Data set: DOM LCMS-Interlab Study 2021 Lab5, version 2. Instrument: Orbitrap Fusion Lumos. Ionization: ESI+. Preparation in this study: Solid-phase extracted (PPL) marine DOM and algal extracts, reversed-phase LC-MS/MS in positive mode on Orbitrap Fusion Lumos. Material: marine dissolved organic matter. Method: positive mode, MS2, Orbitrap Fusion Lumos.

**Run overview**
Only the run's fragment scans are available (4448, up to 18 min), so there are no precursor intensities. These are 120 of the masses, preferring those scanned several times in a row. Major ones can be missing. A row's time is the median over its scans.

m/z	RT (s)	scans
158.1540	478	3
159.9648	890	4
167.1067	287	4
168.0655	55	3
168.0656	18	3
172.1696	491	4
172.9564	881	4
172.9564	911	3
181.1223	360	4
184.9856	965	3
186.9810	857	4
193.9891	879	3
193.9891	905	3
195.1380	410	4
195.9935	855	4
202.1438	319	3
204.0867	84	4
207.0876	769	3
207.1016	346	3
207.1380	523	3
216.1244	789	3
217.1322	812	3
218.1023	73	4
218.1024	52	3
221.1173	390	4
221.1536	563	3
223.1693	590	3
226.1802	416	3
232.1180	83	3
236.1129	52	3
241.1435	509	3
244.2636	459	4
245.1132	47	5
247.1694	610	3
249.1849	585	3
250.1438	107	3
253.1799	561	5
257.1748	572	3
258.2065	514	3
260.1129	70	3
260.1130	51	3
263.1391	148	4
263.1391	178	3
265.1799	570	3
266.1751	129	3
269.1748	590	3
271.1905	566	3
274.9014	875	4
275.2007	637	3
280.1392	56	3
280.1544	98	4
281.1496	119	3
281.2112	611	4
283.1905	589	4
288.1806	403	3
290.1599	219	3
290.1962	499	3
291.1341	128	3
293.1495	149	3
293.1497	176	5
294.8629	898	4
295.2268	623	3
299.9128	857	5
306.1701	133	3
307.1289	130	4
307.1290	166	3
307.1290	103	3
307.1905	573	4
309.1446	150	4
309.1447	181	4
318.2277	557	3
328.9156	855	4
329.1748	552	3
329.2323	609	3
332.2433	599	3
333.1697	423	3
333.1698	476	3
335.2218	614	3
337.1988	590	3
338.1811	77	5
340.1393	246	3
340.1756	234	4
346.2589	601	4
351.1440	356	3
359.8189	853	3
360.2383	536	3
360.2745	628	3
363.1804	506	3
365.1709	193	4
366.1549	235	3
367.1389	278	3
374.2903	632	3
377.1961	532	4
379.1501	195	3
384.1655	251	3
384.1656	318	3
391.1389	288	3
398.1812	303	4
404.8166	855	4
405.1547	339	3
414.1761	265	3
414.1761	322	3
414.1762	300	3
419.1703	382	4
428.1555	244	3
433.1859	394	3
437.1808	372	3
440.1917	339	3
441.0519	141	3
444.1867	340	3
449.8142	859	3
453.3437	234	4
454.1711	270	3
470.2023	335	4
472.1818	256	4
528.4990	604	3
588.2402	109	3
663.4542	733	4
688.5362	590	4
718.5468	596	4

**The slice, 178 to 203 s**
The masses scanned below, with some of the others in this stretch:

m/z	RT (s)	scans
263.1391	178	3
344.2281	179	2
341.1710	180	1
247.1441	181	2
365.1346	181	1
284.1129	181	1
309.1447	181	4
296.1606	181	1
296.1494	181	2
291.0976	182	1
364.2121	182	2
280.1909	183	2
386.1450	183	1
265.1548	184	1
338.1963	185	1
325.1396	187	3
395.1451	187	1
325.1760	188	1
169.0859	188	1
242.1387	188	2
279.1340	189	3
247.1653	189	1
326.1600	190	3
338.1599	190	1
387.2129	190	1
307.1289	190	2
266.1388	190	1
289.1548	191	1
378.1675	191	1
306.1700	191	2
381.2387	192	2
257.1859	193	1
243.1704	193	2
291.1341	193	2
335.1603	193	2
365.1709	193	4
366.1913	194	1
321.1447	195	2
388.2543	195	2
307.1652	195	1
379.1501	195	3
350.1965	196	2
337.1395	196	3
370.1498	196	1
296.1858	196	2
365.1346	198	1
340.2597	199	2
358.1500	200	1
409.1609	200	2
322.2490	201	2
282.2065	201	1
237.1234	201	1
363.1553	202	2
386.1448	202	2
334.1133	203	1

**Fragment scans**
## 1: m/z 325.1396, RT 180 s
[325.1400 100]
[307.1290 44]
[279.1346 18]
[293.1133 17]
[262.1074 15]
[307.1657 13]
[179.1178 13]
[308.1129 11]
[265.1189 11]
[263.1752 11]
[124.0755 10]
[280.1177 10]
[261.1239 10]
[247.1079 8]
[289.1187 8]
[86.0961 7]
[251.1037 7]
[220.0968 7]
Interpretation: Ion formula C15H21N2O6+; adduct and structure open.
Peak formulas, by exact mass: 325.1400 C15H21N2O6+ precursor; 308.1129 C15H18NO6+ (NH3 lost); 307.1290 C15H19N2O5+ (H2O lost); 293.1133 C14H17N2O5+ (CH4O lost); 289.1187 C15H17N2O4+ (2 H2O lost); 280.1177 C14H18NO5+ (CH3NO lost); 262.1074 C14H16NO4+ (CH5NO2 lost); 261.1239 C14H17N2O3+ (CH2O2 + H2O lost); 247.1079 C13H15N2O3+ (C2H6O3 lost); 220.0968 C12H14NO3+ (C3H7NO3 lost); 179.1178 C10H15N2O+ (C5H6O5 lost); 124.0755 C7H10NO+; 86.0961 C5H12N+

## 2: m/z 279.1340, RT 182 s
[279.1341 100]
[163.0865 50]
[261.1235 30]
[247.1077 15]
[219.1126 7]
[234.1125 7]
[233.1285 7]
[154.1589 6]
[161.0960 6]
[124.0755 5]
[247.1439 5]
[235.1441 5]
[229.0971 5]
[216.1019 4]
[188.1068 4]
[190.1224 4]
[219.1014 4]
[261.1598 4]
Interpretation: Best ion formula, uncertain: C14H19N2O4+.
Peak formulas, by exact mass: 279.1341 C14H19N2O4+ precursor; 261.1235 C14H17N2O3+ (H2O lost); 247.1077 C13H15N2O3+ (CH4O lost); 235.1441 C13H19N2O2+ (CO2 lost); 234.1125 C13H16NO3+ (CH3NO lost); 233.1285 C13H17N2O2+ (CH2O2 lost); 229.0971 C13H13N2O2+; 219.1126 C12H15N2O2+ (C2H4O2 lost); 219.1014 C13H15O3+ (CH4N2O lost); 216.1019 C13H14NO2+ (CH5NO2 lost); 190.1224 C12H16NO+ (C2H3NO3 lost); 188.1068 C12H14NO+ (C2H5NO3 lost); 163.0865 C9H11N2O+ (C5H8O3 lost); 161.0960 C11H13O+ (C3H6N2O3 lost); 124.0755 C7H10NO+ (C7H9NO3 lost)

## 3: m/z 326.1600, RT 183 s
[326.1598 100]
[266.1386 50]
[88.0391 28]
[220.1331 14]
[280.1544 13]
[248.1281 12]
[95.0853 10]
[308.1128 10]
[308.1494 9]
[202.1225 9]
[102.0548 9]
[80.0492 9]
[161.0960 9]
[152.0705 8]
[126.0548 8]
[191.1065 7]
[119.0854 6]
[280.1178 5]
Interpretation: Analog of 3-Pyrrolidineacetic acid, 2-carboxy-4-[(1Z,3E,5R)-5-carboxy-1-methyl-1,3-hexadien-1-yl]-, (2S,3S,4S)- (CC(=CC=CC(C)C(=O)O)C1CNC(C(=O)O)C1CC(=O)O); mass difference +14.0157, +CH2. So [M+H]+ of C16H23NO6. The formula is firmer than the structure.
Peak formulas, by exact mass: 326.1598 C16H24NO6+ precursor; 308.1494 C16H22NO5+ (H2O lost); 280.1544 C15H22NO4+ (CH2O2 lost); 266.1386 C14H20NO4+ (C2H4O2 lost); 248.1281 C14H18NO3+ (C2H6O3 lost); 220.1331 C13H18NO2+ (C3H6O4 lost); 202.1225 C13H16NO+ (C3H8O5 lost); 191.1065 C12H15O2+ (C4H9NO4 lost); 161.0960 C11H13O+ (C5H11NO5 lost); 152.0705 C8H10NO2+ (C8H14O4 lost); 126.0548 C6H8NO2+; 119.0854 C9H11+; 102.0548 C4H8NO2+; 95.0853 C7H11+; 88.0391 C3H6NO2+; 80.0492 C5H6N+

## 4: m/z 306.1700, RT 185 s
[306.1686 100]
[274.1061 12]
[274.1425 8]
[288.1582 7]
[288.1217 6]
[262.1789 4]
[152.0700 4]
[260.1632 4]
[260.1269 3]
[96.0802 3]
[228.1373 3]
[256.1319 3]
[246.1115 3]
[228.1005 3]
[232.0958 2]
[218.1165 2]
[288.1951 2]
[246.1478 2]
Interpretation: Ion formula C17H24NO4+; adduct and structure open.
Peak formulas, by exact mass: 306.1686 C17H24NO4+ precursor; 288.1582 C17H22NO3+ (H2O lost); 274.1425 C16H20NO3+ (CH4O lost); 262.1789 C16H24NO2+ (CO2 lost); 260.1632 C16H22NO2+ (CH2O2 lost); 260.1269 C15H18NO3+ (C2H6O lost); 256.1319 C16H18NO2+; 246.1478 C15H20NO2+ (C2H4O2 lost); 246.1115 C14H16NO3+ (C3H8O lost); 232.0958 C13H14NO3+ (C4H10O lost); 228.1373 C15H18NO+ (C2H6O3 lost); 218.1165 C13H16NO2+ (C4H8O2 lost); 152.0700 C8H10NO2+ (C9H14O2 lost); 96.0802 C6H10N+

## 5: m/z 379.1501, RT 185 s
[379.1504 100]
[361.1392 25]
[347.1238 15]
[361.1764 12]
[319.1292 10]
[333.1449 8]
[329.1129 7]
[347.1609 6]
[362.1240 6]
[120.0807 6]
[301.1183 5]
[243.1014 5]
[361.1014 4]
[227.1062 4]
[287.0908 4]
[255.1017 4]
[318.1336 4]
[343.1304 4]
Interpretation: Best ion formula, uncertain: C18H23N2O7+.
Peak formulas, by exact mass: 379.1504 C18H23N2O7+ precursor; 361.1392 C18H21N2O6+ (H2O lost); 347.1238 C17H19N2O6+ (CH4O lost); 333.1449 C17H21N2O5+ (CH2O2 lost); 329.1129 C17H17N2O5+; 319.1292 C16H19N2O5+ (C2H4O2 lost); 318.1336 C17H20NO5+ (CH3NO2 lost); 301.1183 C16H17N2O4+ (C2H6O3 lost); 287.0908 C16H15O5+ (C2H8N2O2 lost); 255.1017 C16H15O3+ (C2H8N2O4 lost); 243.1014 C15H15O3+ (C3H8N2O4 lost); 227.1062 C15H15O2+ (C3H8N2O5 lost); 120.0807 C8H10N+

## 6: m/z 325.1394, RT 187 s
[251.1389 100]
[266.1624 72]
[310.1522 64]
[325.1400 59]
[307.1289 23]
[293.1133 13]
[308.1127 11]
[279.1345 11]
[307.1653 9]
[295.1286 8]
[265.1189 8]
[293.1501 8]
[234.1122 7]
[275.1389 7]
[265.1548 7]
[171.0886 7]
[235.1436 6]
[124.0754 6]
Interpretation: Best ion formula, uncertain: C15H21N2O6+.

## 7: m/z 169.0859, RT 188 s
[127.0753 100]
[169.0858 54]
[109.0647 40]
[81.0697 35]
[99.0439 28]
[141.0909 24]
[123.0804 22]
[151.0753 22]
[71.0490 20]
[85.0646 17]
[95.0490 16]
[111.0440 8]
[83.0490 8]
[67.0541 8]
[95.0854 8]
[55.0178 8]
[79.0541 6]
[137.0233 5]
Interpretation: Ion C9H13O3+, likely [M+H]+ of C9H12O3; structure open.
Peak formulas, by exact mass: 169.0858 C9H13O3+ precursor; 151.0753 C9H11O2+ (H2O lost); 141.0909 C8H13O2+ (CO lost); 127.0753 C7H11O2+ (C2H2O lost); 123.0804 C8H11O+ (CH2O2 lost); 111.0440 C6H7O2+ (C3H6O lost); 109.0647 C7H9O+ (C2H4O2 lost); 99.0439 C5H7O2+ (C4H6O lost); 95.0854 C7H11+ (C2H2O3 lost); 95.0490 C6H7O+ (C3H6O2 lost); 85.0646 C5H9O+ (C4H4O2 lost); 83.0490 C5H7O+ (C4H6O2 lost); 81.0697 C6H9+ (C3H4O3 lost); 79.0541 C6H7+ (C3H6O3 lost); 71.0490 C4H7O+ (C5H6O2 lost); 67.0541 C5H7+ (C4H6O3 lost); 55.0178 C3H3O+ (C6H10O2 lost)
Candidates for C9H12O3 [M+H]+, with the chance of each: 3-methyl-4,7-dioxooct-2-enal, CC(=O)CCC(=O)C(C)=CC=O, p=0.06; 3-acetyl-4-methylhex-3-ene-2,5-dione, CC(=O)C(C)=C(C(C)=O)C(C)=O, p=0.05; 4-acetylhept-3-ene-2,6-dione, CC(=O)C=C(CC(C)=O)C(C)=O, p=0.04; CC(=O)C1=C(C)OC2OCCC12, p=0.04; not listed, p=0.81

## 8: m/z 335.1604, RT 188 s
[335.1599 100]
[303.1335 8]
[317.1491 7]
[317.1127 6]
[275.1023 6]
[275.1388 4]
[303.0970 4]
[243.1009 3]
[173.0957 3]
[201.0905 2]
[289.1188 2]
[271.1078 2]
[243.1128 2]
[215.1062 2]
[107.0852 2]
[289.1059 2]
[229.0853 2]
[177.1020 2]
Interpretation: Ion formula C17H23N2O5+; adduct and structure open.
Peak formulas, by exact mass: 335.1599 C17H23N2O5+ precursor; 317.1491 C17H21N2O4+ (H2O lost); 303.1335 C16H19N2O4+ (CH4O lost); 289.1059 C16H17O5+ (CH6N2 lost); 275.1388 C15H19N2O3+ (C2H4O2 lost); 275.1023 C14H15N2O4+ (C3H8O lost); 271.1078 C15H15N2O3+; 243.1128 C14H15N2O2+ (C3H8O3 lost); 243.1009 C15H15O3+ (C2H8N2O2 lost); 229.0853 C14H13O3+ (C3H10N2O2 lost); 215.1062 C14H15O2+ (C3H8N2O3 lost); 201.0905 C13H13O2+ (C4H10N2O3 lost); 177.1020 C10H13N2O+ (C7H10O4 lost); 173.0957 C12H13O+ (C5H10N2O4 lost); 107.0852 C8H11+

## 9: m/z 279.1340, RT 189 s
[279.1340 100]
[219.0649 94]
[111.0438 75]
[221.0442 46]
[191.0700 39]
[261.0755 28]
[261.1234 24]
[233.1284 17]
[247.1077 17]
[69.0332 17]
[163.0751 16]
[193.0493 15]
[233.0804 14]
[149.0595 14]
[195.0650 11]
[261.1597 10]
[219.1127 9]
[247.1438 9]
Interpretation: Ion formula C14H19N2O4+; adduct and structure open.
Peak formulas, by exact mass: 279.1340 C14H19N2O4+ precursor; 261.1234 C14H17N2O3+ (H2O lost); 247.1077 C13H15N2O3+ (CH4O lost); 233.1284 C13H17N2O2+ (CH2O2 lost); 233.0804 C13H13O4+ (CH6N2 lost); 219.1127 C12H15N2O2+ (C2H4O2 lost); 219.0649 C12H11O4+ (C2H8N2 lost); 195.0650 C10H11O4+ (C4H8N2 lost); 193.0493 C10H9O4+ (C4H10N2 lost); 191.0700 C11H11O3+ (C3H8N2O lost); 163.0751 C10H11O2+ (C4H8N2O2 lost); 149.0595 C9H9O2+ (C5H10N2O2 lost); 111.0438 C6H7O2+ (C8H12N2O2 lost); 69.0332 C4H5O+

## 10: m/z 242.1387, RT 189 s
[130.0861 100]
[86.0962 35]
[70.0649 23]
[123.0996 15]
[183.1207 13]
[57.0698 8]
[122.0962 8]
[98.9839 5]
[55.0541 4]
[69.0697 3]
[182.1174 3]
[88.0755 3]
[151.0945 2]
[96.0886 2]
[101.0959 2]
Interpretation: Ion formula C12H20NO4+; adduct and structure open.
Peak formulas, by exact mass: 130.0861 C6H12NO2+ (C6H8O2 lost); 122.0962 C8H12N+ (C4H8O4 lost); 86.0962 C5H12N+ (C7H8O4 lost); 70.0649 C4H8N+ (C8H12O4 lost); 57.0698 C4H9+ (C8H11NO4 lost)

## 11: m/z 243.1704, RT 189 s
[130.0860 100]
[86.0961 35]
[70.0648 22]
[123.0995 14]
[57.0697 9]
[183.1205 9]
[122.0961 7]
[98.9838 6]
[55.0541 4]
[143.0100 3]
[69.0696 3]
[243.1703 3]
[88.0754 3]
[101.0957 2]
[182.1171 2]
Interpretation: Ion C12H23N2O3+, likely [M+H]+ of C12H22N2O3; structure open. Class: Carboxylic acids and derivatives.
Peak formulas, by exact mass: 243.1703 C12H23N2O3+ precursor; 130.0860 C6H12NO2+ (C6H11NO lost); 122.0961 C8H12N+ (C4H11NO3 lost); 86.0961 C5H12N+ (C7H11NO3 lost); 70.0648 C4H8N+ (C8H15NO3 lost); 57.0697 C4H9+ (C8H14N2O3 lost); 55.0541 C4H7+ (C8H16N2O3 lost)
Candidates for C12H22N2O3 [M+H]+, with the chance of each: CCC(C)C(N)C(=O)N1CCCC1C(=O)OC (in silico), p=0.13; not listed, p=0.87

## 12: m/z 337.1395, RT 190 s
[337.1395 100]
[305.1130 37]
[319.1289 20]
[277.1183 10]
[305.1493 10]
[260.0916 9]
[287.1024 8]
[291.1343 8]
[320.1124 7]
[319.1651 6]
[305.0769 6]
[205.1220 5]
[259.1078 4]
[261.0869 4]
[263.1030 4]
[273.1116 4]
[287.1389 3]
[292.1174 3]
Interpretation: Ion formula C16H21N2O6+; adduct and structure open.
Peak formulas, by exact mass: 337.1395 C16H21N2O6+ precursor; 320.1124 C16H18NO6+ (NH3 lost); 319.1289 C16H19N2O5+ (H2O lost); 305.1130 C15H17N2O5+ (CH4O lost); 292.1174 C15H18NO5+ (CH3NO lost); 291.1343 C15H19N2O4+ (CH2O2 lost); 287.1024 C15H15N2O4+; 277.1183 C14H17N2O4+ (C2H4O2 lost); 263.1030 C13H15N2O4+ (C3H6O2 lost); 261.0869 C13H13N2O4+ (C3H8O2 lost); 260.0916 C14H14NO4+ (C2H7NO2 lost); 259.1078 C14H15N2O3+ (C2H6O3 lost); 205.1220 C13H17O2+ (C3H4N2O4 lost)

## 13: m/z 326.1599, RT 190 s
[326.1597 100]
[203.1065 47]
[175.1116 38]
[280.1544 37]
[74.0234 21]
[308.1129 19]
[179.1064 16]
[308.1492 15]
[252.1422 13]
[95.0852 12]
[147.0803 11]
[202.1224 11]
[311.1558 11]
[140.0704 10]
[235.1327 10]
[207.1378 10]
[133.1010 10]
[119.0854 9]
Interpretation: Ion C16H24NO6+, likely [M+H]+ of C16H23NO6; structure open. Class: Carboxylic acids and derivatives.
Peak formulas, by exact mass: 326.1597 C16H24NO6+ precursor; 308.1492 C16H22NO5+ (H2O lost); 280.1544 C15H22NO4+ (CH2O2 lost); 235.1327 C14H19O3+ (C2H5NO3 lost); 207.1378 C13H19O2+ (C3H5NO4 lost); 203.1065 C13H15O2+ (C3H9NO4 lost); 202.1224 C13H16NO+ (C3H8O5 lost); 179.1064 C11H15O2+ (C5H9NO4 lost); 175.1116 C12H15O+ (C4H9NO5 lost); 147.0803 C10H11O+ (C6H13NO5 lost); 140.0704 C7H10NO2+ (C9H14O4 lost); 133.1010 C10H13+ (C6H11NO6 lost); 119.0854 C9H11+; 95.0852 C7H11+; 74.0234 C2H4NO2+

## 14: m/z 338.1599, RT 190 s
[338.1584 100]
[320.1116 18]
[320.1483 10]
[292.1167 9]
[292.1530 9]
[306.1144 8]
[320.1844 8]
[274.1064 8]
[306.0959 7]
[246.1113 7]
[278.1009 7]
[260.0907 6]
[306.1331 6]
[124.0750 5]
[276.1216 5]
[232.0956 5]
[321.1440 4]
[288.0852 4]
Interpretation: Best ion formula, uncertain: C17H24NO6+.
Peak formulas, by exact mass: 338.1584 C17H24NO6+ precursor; 320.1483 C17H22NO5+ (H2O lost); 306.1331 C16H20NO5+ (CH4O lost); 292.1530 C16H22NO4+ (CH2O2 lost); 292.1167 C15H18NO5+ (C2H6O lost); 278.1009 C14H16NO5+ (C3H8O lost); 274.1064 C15H16NO4+; 260.0907 C14H14NO4+; 246.1113 C14H16NO3+ (C3H8O3 lost); 232.0956 C13H14NO3+ (C4H10O3 lost); 124.0750 C7H10NO+

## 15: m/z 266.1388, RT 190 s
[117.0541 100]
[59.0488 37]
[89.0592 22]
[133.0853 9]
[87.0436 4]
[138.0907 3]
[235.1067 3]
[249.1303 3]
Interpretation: Best ion formula, uncertain: C14H20NO4+.
Peak formulas, by exact mass: 117.0541 C5H9O3+ (C9H11NO lost); 59.0488 C3H7O+

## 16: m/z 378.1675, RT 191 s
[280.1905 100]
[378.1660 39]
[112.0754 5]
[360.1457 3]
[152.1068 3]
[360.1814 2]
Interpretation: Mass differences fit H3PO4 to 280.1905. Low-mass fragments fit 112.0754 C6H10NO+. Ranked ion formulas (unconfirmed): C16H29NO7P+, score 0.19.

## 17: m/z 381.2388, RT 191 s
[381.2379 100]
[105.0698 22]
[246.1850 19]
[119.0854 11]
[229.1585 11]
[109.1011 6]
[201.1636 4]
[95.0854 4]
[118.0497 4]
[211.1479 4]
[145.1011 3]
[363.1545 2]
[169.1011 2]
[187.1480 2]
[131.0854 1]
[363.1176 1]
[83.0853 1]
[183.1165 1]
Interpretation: Best ion formula, uncertain: C20H33N2O5+. This ion alone may not settle the call.
Peak formulas, by exact mass: 381.2379 C20H33N2O5+ precursor; 246.1850 C16H24NO+ (C4H9NO4 lost); 229.1585 C16H21O+ (C4H12N2O4 lost); 201.1636 C15H21+ (C5H12N2O5 lost); 187.1480 C14H19+ (C6H14N2O5 lost); 183.1165 C14H15+; 169.1011 C13H13+; 145.1011 C11H13+; 131.0854 C10H11+; 119.0854 C9H11+; 118.0497 C4H8NO3+; 109.1011 C8H13+; 105.0698 C8H9+; 95.0854 C7H11+; 83.0853 C6H11+

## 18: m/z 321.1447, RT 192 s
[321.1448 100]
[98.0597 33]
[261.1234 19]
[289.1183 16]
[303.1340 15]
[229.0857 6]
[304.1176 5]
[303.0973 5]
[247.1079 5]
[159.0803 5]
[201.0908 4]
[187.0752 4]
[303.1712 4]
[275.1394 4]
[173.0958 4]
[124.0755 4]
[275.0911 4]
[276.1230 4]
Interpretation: Ion formula C16H21N2O5+; adduct and structure open.
Peak formulas, by exact mass: 321.1448 C16H21N2O5+ precursor; 304.1176 C16H18NO5+ (NH3 lost); 303.1340 C16H19N2O4+ (H2O lost); 289.1183 C15H17N2O4+ (CH4O lost); 276.1230 C15H18NO4+ (CH3NO lost); 275.1394 C15H19N2O3+ (CH2O2 lost); 275.0911 C15H15O5+ (CH6N2 lost); 261.1234 C14H17N2O3+ (C2H4O2 lost); 247.1079 C13H15N2O3+ (C3H6O2 lost); 229.0857 C14H13O3+ (C2H8N2O2 lost); 201.0908 C13H13O2+ (C3H8N2O3 lost); 187.0752 C12H11O2+ (C4H10N2O3 lost); 173.0958 C12H13O+ (C4H8N2O4 lost); 159.0803 C11H11O+ (C5H10N2O4 lost); 124.0755 C7H10NO+ (C9H11NO4 lost); 98.0597 C5H8NO+

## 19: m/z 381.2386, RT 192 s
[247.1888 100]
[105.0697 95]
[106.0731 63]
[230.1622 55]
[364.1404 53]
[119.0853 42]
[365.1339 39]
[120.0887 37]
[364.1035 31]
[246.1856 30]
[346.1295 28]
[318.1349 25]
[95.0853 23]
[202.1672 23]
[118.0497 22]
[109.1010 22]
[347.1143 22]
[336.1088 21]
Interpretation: Best ion formula, uncertain: C20H33N2O5+. This ion alone may not settle the call.

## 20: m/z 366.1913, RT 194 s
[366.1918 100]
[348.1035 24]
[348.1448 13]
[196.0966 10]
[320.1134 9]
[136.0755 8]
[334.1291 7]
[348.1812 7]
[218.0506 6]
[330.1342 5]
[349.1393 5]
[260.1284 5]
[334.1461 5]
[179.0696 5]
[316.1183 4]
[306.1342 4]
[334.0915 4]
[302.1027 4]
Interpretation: Mass differences fit H2O to 348.1812. Low-mass fragments fit 136.0755 C8H10NO+. Possible markers: 136.0755 (tyrosine immonium).

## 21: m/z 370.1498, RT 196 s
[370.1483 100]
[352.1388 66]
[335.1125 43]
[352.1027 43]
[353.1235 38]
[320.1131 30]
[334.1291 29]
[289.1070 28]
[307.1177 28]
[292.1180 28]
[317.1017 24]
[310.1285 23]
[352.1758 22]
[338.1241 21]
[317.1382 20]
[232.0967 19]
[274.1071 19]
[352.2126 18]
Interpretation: Best ion formula, uncertain: C17H24NO8+.
Peak formulas, by exact mass: 370.1483 C17H24NO8+ precursor; 353.1235 C17H21O8+ (NH3 lost); 352.1388 C17H22NO7+ (H2O lost); 335.1125 C17H19O7+ (H2O + NH3 lost); 320.1131 C16H18NO6+; 317.1017 C17H17O6+ (2 H2O + NH3 lost); 310.1285 C15H20NO6+ (C2H4O2 lost); 307.1177 C16H19O6+ (CH5NO2 lost); 292.1180 C15H18NO5+ (C2H6O3 lost); 289.1070 C16H17O5+; 274.1071 C15H16NO4+; 232.0967 C13H14NO3+ (C4H10O5 lost)

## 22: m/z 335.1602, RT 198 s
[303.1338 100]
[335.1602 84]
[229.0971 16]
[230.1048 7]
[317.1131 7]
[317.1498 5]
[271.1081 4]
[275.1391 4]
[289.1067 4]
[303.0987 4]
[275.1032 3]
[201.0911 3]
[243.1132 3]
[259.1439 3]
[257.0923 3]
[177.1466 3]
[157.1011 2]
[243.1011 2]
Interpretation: Best ion formula, uncertain: C17H23N2O5+.
Peak formulas, by exact mass: 335.1602 C17H23N2O5+ precursor; 317.1498 C17H21N2O4+ (H2O lost); 303.1338 C16H19N2O4+ (CH4O lost); 275.1391 C15H19N2O3+ (C2H4O2 lost); 271.1081 C15H15N2O3+; 229.0971 C13H13N2O2+ (C4H10O3 lost)

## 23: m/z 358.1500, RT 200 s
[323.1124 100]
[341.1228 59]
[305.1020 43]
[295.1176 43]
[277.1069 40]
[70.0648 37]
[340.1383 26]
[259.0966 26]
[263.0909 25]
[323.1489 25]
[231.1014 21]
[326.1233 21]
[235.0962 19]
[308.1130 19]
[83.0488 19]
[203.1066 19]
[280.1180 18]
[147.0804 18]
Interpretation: Ion formula C16H24NO8+; adduct and structure open.
Peak formulas, by exact mass: 341.1228 C16H21O8+ (NH3 lost); 340.1383 C16H22NO7+ (H2O lost); 326.1233 C15H20NO7+ (CH4O lost); 323.1124 C16H19O7+ (H2O + NH3 lost); 308.1130 C15H18NO6+; 305.1020 C16H17O6+ (2 H2O + NH3 lost); 295.1176 C15H19O6+ (CH5NO2 lost); 280.1180 C14H18NO5+ (C2H6O3 lost); 277.1069 C15H17O5+; 263.0909 C14H15O5+; 259.0966 C15H15O4+; 235.0962 C13H15O4+ (C3H9NO4 lost); 231.1014 C14H15O3+; 203.1066 C13H15O2+ (C3H9NO6 lost); 147.0804 C10H11O+; 83.0488 C5H7O+

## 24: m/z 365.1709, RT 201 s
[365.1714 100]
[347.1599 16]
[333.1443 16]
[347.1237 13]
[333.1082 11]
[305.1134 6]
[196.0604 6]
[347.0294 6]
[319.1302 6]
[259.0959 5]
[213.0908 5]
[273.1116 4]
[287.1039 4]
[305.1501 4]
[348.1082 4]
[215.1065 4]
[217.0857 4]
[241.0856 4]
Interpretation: Ion formula C18H25N2O6+; adduct and structure open.
Peak formulas, by exact mass: 365.1714 C18H25N2O6+ precursor; 347.1599 C18H23N2O5+ (H2O lost); 333.1443 C17H21N2O5+ (CH4O lost); 305.1134 C15H17N2O5+ (C3H8O lost); 273.1116 C16H17O4+ (C2H8N2O2 lost); 259.0959 C15H15O4+ (C3H10N2O2 lost); 241.0856 C15H13O3+; 217.0857 C13H13O3+ (C5H12N2O3 lost); 215.1065 C14H15O2+ (C4H10N2O4 lost); 213.0908 C14H13O2+ (C4H12N2O4 lost); 196.0604 C9H10NO4+ (C9H15NO2 lost)

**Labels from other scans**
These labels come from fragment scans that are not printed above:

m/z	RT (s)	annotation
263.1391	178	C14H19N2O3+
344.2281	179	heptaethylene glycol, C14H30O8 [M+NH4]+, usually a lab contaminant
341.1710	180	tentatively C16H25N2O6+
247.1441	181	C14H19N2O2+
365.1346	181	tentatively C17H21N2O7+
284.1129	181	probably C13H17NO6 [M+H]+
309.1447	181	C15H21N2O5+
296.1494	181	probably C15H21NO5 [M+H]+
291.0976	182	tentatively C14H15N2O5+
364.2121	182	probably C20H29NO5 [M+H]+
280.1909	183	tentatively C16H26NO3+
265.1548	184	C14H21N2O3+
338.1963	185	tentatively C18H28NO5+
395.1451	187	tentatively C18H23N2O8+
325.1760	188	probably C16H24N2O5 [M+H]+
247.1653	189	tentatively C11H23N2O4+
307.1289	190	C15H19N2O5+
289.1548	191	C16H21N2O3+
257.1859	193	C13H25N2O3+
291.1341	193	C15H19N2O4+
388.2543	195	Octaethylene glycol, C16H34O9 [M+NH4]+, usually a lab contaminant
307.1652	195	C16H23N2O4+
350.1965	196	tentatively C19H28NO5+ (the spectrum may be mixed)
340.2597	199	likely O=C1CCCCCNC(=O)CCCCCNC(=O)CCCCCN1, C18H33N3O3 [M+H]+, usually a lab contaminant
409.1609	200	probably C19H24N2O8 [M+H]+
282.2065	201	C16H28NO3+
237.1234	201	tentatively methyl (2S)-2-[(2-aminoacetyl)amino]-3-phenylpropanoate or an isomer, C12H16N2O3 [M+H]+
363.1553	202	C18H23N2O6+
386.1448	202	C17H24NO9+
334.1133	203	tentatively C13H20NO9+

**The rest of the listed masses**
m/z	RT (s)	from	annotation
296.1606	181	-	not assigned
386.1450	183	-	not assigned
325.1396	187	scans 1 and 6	C15H21N2O6+
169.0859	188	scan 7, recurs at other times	probably C9H12O3 [M+H]+ (perhaps background, or a peak's tail)
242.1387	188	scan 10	C12H20NO4+
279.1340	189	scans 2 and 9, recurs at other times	tentatively C14H19N2O4+ (perhaps background, or a peak's tail)
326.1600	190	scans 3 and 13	probably C16H23NO6 [M+H]+
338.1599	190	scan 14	tentatively C17H24NO6+
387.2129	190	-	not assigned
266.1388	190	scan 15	tentatively C14H20NO4+
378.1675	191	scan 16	not assigned
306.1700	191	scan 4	C17H24NO4+
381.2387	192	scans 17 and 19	tentatively C20H33N2O5+
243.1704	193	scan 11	probably C12H22N2O3 [M+H]+
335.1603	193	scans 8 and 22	C17H23N2O5+
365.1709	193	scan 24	C18H25N2O6+
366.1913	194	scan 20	not assigned
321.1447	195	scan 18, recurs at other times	C16H21N2O5+ (perhaps background, or a peak's tail)
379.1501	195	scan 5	tentatively C18H23N2O7+
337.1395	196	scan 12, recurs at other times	C16H21N2O6+ (perhaps background, or a peak's tail)
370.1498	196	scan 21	tentatively C17H24NO8+
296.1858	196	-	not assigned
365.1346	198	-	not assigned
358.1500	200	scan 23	C16H24NO8+
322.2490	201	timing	probably [M+H-H2O]+ of the molecule that gives 340.2597 (likely O=C1CCCCCNC(=O)CCCCCNC(=O)CCCCCN1), usually a lab contaminant

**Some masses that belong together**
- At 199 s, 2 masses probably come from one molecule, likely O=C1CCCCCNC(=O)CCCCCNC(=O)CCCCCN1 (C18H33N3O3), usually a lab contaminant: 340.2597 [M+H]+ and 322.2490 [M+H-H2O]+.